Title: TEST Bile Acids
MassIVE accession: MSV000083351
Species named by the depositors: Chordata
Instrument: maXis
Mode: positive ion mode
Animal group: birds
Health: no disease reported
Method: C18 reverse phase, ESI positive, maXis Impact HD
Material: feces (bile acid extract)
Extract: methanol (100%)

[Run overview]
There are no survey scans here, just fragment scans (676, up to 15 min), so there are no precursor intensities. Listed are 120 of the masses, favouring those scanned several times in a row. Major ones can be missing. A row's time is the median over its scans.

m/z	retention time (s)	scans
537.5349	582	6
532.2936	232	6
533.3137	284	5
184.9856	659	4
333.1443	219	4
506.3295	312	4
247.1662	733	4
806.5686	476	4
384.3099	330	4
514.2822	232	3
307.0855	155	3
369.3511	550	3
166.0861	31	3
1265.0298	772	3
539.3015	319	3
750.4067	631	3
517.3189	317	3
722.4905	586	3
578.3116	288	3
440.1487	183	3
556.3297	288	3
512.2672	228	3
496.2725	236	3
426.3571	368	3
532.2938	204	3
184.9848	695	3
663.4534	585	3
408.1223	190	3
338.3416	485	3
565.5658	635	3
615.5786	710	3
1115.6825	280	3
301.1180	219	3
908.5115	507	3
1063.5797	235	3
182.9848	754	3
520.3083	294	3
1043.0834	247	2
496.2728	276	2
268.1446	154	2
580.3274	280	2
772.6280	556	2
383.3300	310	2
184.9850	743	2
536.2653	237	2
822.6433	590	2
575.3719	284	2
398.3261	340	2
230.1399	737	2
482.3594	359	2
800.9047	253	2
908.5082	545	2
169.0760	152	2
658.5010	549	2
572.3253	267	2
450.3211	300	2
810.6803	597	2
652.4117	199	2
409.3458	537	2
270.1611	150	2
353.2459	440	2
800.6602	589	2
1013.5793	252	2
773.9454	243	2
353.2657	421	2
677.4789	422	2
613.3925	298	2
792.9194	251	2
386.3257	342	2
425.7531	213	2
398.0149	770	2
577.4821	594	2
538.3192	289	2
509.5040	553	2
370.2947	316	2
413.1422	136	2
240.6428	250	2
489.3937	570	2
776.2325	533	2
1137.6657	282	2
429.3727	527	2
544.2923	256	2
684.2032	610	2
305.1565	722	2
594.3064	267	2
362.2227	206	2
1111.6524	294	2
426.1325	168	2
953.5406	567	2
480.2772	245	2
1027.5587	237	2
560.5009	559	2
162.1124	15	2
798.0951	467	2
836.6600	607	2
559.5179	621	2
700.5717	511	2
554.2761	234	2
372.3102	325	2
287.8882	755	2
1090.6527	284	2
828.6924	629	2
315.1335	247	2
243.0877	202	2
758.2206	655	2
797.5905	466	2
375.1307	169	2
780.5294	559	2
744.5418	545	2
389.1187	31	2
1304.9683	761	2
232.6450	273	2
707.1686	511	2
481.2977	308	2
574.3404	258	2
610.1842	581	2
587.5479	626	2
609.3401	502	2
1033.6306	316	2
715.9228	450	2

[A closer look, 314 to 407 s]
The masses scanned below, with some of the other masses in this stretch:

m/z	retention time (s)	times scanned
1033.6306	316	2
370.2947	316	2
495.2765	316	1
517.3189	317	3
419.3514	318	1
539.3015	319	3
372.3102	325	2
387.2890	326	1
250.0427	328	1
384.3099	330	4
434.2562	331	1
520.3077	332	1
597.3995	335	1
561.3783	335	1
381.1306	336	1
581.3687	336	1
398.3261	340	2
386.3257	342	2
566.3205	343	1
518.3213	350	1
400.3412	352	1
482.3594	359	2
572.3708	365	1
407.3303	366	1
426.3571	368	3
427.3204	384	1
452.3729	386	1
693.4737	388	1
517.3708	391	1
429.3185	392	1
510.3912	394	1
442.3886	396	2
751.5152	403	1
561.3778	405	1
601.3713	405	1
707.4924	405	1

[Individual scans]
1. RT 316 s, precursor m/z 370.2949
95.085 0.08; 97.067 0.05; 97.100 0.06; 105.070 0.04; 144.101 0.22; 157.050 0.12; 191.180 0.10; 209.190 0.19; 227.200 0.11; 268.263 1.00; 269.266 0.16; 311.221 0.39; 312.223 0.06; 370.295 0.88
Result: A weak lead: CAR 14:1, C21H40NO4, [M]+.
Assigned peaks: 370.295 precursor; 311.221 C18H31O4+; 268.263 C17H34NO+; 227.200 C14H27O2+; 209.190 C14H25O+; 157.050 C7H9O4+; 144.101 C7H14NO2+; 105.070 C8H9+; 95.085 C7H11+

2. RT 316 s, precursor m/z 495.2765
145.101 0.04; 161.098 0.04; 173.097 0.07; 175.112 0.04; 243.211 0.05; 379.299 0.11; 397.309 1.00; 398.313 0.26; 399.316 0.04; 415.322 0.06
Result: Best ion formula, uncertain: C27H43O6S+. Likely class: Steroids and steroid derivatives.
Assigned peaks: 397.309 C27H41O2+; 243.211 C18H27+; 175.112 C12H15O+; 173.097 C12H13O+; 145.101 C11H13+

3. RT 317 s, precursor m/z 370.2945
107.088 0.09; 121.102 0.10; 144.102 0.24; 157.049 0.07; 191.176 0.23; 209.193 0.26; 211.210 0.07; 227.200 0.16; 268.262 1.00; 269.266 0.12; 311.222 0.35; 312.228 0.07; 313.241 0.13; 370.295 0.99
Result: Formula candidates: C21H40NO4+, score 0.64. If C21H40NO4+: assigned product ions: 311.222 C18H31O4+, 268.262 C17H34NO+, 227.200 C14H27O2+, 157.049 C7H9O4+. Mass differences fit C3H9N to 311.222.

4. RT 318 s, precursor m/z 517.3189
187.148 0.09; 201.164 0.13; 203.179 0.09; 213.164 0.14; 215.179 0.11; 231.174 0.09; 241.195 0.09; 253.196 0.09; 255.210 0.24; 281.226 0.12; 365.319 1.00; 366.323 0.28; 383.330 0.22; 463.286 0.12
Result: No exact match. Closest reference: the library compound, CC(CCCC(C)(O)COS(=O)(=O)O)C1CCC2C3C(O)CC4CC(O)CCC4(C)C3CC(O)C12C ([M+H]+ 533.3143), shifted by -15.9949 (-O). So [M+H]+ of C27H48O7S. The link is tentative.
Assigned peaks: 463.286 C27H43O4S+; 281.226 C21H29+; 255.210 C19H27+; 253.196 C19H25+; 241.195 C18H25+; 215.179 C16H23+; 213.164 C16H21+; 201.164 C15H21+; 187.148 C14H19+

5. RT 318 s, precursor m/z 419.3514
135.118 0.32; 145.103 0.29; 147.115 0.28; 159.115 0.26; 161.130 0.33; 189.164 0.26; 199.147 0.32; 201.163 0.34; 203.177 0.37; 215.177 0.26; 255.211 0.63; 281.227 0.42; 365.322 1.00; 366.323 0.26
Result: Composition C27H47O3+; not identified further. Some main peaks are unassigned, so the spectrum may be mixed.

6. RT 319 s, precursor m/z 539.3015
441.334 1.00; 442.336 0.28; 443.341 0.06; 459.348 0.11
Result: Appears at about the same time as scan 4, and together they fit one molecule, C27H48O7S, as [M+H]+ there and [M+Na]+ here. So this ion is probably C27H48NaO7S+.
Assigned peaks: 441.334 C27H46NaO3+

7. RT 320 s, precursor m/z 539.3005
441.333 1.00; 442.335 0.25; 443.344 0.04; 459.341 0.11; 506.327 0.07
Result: Appears at about the same time as scan 4, and the two masses fit one molecule, C27H48O7S, as [M+H]+ there and [M+Na]+ here. The ion is then C27H48NaO7S+.
Assigned peaks: 441.333 C27H46NaO3+

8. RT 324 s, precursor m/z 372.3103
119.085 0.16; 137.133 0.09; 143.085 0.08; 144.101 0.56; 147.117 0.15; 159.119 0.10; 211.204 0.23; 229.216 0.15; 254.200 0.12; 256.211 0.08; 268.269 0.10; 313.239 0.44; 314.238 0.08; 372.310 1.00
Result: Composition C21H42NO4+; not identified further.

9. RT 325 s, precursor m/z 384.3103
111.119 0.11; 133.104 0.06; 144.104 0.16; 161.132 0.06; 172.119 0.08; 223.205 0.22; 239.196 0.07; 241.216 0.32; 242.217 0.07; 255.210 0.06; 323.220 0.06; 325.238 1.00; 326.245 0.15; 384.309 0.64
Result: Composition C22H42NO4+; not identified further. Likely class: Fatty Acyls.
Assigned peaks: 384.309 precursor; 325.238 C19H33O4+; 255.210 C19H27+; 241.216 C15H29O2+; 223.205 C15H27O+; 161.132 C12H17+

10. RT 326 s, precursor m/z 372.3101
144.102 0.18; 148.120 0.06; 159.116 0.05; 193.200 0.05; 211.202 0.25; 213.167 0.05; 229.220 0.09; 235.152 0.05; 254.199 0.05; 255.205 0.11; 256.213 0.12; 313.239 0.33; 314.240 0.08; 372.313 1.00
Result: By mass alone: 144.102 C7H14NO2+.

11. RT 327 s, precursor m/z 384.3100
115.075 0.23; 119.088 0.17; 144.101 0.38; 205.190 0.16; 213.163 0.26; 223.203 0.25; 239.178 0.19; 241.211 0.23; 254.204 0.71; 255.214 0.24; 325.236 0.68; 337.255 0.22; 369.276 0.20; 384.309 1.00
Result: Best ion formula, uncertain: C22H42NO4+.

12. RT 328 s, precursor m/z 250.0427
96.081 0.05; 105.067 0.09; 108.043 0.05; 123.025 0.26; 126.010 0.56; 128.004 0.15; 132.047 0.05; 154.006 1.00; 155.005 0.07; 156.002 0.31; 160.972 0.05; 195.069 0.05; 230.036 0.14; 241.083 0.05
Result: C13H10ClFNO+; most likely C13H9ClFNO as [M+H]+. No structure assigned. Likely class: Benzene and substituted derivatives.
Structure candidates for C13H9ClFNO [M+H]+, most likely first: (2-amino-5-chlorophenyl)-(2-fluorophenyl)methanone, Nc1ccc(Cl)cc1C(=O)c1ccccc1F, p=0.43; something else, p=0.57
Assigned peaks: 230.036 C13H9ClNO+; 156.002 C7H4ClFN+; 155.005 C8H5ClF+; 154.006 C7H5ClNO+; 126.010 C6H5ClN+

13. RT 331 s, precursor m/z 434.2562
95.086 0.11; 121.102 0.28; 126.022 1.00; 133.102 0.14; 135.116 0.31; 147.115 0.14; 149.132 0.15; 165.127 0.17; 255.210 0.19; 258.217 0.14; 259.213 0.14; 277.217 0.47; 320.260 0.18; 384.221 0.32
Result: Best ion formula, uncertain: C21H40NO6S+.
Assigned peaks: 384.221 C20H34NO4S+; 255.210 C19H27+; 165.127 C11H17O+; 149.132 C11H17+; 135.116 C10H15+; 133.102 C10H13+; 126.022 C2H8NO3S+; 121.102 C9H13+; 95.086 C7H11+

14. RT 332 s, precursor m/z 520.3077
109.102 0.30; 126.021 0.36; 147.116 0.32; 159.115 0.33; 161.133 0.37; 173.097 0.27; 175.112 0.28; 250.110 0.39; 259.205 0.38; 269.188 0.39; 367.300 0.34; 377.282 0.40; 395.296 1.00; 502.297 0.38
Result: Mass differences fit H2O to 502.297. By mass alone: 147.116 C11H15+.

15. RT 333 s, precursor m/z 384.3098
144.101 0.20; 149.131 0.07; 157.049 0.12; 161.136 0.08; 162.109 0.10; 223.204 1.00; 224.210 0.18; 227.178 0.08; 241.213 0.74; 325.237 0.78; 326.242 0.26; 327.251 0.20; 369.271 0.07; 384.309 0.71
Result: Composition C22H42NO4+; not identified further. Likely class: Fatty Acyls.
Assigned peaks: 384.309 precursor; 325.237 C19H33O4+; 223.204 C15H27O+; 157.049 C7H9O4+; 149.131 C11H17+; 144.101 C7H14NO2+

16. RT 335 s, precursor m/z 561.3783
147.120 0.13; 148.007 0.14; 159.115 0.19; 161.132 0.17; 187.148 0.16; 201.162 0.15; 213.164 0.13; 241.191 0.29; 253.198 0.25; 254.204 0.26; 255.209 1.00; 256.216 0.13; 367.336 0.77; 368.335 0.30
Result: By mass alone: 161.132 C12H17+.

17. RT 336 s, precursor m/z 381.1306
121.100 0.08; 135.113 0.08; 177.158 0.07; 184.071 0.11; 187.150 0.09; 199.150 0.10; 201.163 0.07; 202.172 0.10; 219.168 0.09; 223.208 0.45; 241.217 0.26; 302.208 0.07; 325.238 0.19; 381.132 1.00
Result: Best ion formula, uncertain: C20H22NaO6+.

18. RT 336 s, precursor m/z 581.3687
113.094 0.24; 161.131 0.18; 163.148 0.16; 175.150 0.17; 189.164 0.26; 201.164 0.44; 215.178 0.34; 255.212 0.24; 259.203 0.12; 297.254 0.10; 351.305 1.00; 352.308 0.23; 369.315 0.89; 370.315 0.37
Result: By mass alone: 163.148 C12H19+.

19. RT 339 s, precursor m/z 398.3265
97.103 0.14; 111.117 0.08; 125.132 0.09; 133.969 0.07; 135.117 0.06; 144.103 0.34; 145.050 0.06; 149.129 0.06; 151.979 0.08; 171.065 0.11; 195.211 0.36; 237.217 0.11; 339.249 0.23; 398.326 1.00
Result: Composition C23H44NO4+; not identified further.

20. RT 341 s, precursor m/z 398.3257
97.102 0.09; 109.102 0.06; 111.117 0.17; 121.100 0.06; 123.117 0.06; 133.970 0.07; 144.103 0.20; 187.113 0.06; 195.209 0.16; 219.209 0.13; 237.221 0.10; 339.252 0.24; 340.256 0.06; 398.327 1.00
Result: Composition C23H44NO4+; not identified further.

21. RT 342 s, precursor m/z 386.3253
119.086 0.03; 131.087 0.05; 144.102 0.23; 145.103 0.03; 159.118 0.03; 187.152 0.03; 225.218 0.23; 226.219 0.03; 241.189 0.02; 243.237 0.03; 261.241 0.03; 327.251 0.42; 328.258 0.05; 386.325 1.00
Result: Composition C22H44NO4+; not identified further. Likely class: Fatty Acyls.
Assigned peaks: 386.325 precursor; 327.251 C19H35O4+; 144.102 C7H14NO2+; 119.086 C9H11+

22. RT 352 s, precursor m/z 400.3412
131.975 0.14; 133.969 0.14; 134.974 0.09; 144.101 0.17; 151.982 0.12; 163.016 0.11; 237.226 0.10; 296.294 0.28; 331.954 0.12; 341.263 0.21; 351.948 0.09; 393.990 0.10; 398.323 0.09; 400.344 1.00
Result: Best ion formula, uncertain: C23H46NO4+.

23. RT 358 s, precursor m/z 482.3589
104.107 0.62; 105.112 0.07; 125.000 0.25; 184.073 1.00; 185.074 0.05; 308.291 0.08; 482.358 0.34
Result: Likely the lipid LPC O-16:0 (C24H52NO6P, [M+H]+).
Assigned peaks: 482.358 precursor; 184.073 C5H15NO4P+; 125.000 C2H6O4P+; 104.107 C5H14NO+

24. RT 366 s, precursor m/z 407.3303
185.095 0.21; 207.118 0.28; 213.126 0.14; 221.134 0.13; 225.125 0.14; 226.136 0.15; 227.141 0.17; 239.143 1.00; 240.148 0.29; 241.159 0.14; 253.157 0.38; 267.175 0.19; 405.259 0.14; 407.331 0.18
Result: Best ion formula, uncertain: C29H43O+.

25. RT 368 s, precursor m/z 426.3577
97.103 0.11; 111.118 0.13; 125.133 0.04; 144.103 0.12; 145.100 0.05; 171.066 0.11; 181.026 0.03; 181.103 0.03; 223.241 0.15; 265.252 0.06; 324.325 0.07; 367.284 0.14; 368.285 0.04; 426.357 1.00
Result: Best ion formula, uncertain: C25H48NO4+.

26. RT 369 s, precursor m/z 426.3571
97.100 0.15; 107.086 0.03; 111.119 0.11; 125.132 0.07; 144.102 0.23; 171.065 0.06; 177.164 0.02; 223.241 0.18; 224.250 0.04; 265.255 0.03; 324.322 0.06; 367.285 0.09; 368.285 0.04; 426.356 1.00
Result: Composition C25H48NO4+; not identified further. Likely class: Fatty Acyls.
Assigned peaks: 426.356 precursor; 367.285 C22H39O4+; 223.241 C16H31+; 177.164 C13H21+; 171.065 C8H11O4+; 144.102 C7H14NO2+; 125.132 C9H17+; 107.086 C8H11+; 97.100 C7H13+

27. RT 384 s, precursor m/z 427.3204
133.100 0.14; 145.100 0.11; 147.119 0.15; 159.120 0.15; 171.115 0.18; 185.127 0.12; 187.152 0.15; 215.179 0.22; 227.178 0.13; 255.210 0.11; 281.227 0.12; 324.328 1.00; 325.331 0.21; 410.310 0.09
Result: Best ion formula, uncertain: C28H43O3+. Some main peaks are unassigned, so the spectrum may be mixed.

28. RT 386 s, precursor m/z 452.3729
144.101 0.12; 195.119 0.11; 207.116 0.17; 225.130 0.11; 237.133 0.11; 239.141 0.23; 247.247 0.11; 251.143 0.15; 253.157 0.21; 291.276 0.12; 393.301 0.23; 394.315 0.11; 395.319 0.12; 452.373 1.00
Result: No annotation.

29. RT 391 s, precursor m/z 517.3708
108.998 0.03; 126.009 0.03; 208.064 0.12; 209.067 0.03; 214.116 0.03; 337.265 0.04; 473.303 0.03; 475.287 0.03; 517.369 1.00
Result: Composition C26H54NaO8+; not identified further. This ion alone may not settle the call.

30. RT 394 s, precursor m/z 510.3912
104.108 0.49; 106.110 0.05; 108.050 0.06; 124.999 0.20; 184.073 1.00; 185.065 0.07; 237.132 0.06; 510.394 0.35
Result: Best ion formula, uncertain: C26H57NO6P+. This spectrum alone may not be enough to confirm it.
Assigned peaks: 510.394 precursor; 184.073 C5H15NO4P+; 124.999 C2H6O4P+

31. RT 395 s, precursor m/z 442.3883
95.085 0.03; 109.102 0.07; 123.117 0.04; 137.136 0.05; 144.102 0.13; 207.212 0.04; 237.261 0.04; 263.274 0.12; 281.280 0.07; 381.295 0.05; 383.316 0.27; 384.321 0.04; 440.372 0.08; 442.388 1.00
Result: C26H52NO4+; most likely C26H51NO4 as [M+H]+. No structure assigned. Likely class: Fatty Acyls.
Assigned peaks: 442.388 precursor; 383.316 C23H43O4+; 263.274 C19H35+; 144.102 C7H14NO2+; 123.117 C9H15+; 109.102 C8H13+; 95.085 C7H11+

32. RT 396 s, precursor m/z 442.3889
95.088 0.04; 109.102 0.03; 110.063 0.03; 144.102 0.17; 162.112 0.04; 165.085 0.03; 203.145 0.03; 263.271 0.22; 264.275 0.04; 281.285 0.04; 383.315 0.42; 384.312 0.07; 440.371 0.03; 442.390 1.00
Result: Likely the lipid CAR 19:0 (C26H51NO4, [M+H]+).
Assigned peaks: 442.390 precursor; 383.315 C23H43O4+; 162.112 C7H16NO3+; 144.102 C7H14NO2+

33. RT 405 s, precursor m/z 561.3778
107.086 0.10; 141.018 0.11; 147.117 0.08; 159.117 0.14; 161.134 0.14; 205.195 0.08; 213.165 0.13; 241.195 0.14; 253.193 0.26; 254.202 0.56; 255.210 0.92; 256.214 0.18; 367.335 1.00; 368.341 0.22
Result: Best ion formula, uncertain: C33H53O7+.
Structure candidates for C33H52O7 [M+H]+, most likely first: Vitamin D3 glucosiduronate, C=C1CCC(OC2OC(C(=O)O)C(O)C(O)C2O)CC1=CC=C1CCCC2(C)C1CCC2C(C)CCCC(C)C, p=0.18; something else, p=0.82
Assigned peaks: 367.335 C27H43+; 255.210 C19H27+; 254.202 C19H26+•; 241.195 C18H25+; 205.195 C15H25+; 159.117 C12H15+; 147.117 C11H15+; 141.018 C6H5O4+; 107.086 C8H11+

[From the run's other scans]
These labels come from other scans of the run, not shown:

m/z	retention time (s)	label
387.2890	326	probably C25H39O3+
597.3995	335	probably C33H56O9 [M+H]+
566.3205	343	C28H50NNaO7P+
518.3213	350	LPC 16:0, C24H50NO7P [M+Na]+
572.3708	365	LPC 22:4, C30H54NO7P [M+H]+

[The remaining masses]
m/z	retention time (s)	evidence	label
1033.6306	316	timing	probably [2M+H]+ of the molecule that gives 517.3189 (C27H48O7S)
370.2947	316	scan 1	tentatively CAR 14:1, C21H40NO4 [M]+
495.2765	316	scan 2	tentatively C27H43O6S+
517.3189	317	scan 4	probably C27H48O7S [M+H]+
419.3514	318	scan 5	probably C27H47O3+ (the spectrum may be mixed)
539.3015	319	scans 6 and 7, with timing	probably [M+Na]+ of the molecule that gives 517.3189 (C27H48O7S)
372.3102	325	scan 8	probably C21H42NO4+
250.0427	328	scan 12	probably C13H9ClFNO [M+H]+
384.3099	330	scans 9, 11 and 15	C22H42NO4+
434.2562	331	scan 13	tentatively C21H40NO6S+
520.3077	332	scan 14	unlabelled
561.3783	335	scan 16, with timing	probably [M+H-2H2O]+ of the molecule that gives 597.3995 (C33H56O9)
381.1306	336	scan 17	tentatively C20H22NaO6+
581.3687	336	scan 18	unlabelled
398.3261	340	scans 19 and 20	probably C23H44NO4+
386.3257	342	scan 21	C22H44NO4+
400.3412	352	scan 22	tentatively C23H46NO4+
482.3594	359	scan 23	likely LPC O-16:0, C24H52NO6P [M+H]+
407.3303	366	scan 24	tentatively C29H43O+
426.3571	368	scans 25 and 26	tentatively C25H48NO4+
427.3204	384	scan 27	tentatively C28H43O3+ (the spectrum may be mixed)
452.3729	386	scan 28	unlabelled
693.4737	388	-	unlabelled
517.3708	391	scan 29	probably C26H54NaO8+
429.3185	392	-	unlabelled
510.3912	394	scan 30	tentatively C26H57NO6P+
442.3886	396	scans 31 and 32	likely CAR 19:0, C26H51NO4 [M+H]+
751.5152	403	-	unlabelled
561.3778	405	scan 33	tentatively C33H53O7+
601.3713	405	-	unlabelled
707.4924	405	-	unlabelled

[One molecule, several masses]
- At 317 s, 3 masses probably come from one molecule, C27H48O7S: 517.3189 [M+H]+, 539.3015 [M+Na]+ and 1033.6306 [2M+H]+.
- At 335 s, 2 masses probably come from one molecule, C33H56O9: 597.3995 [M+H]+ and 561.3783 [M+H-2H2O]+.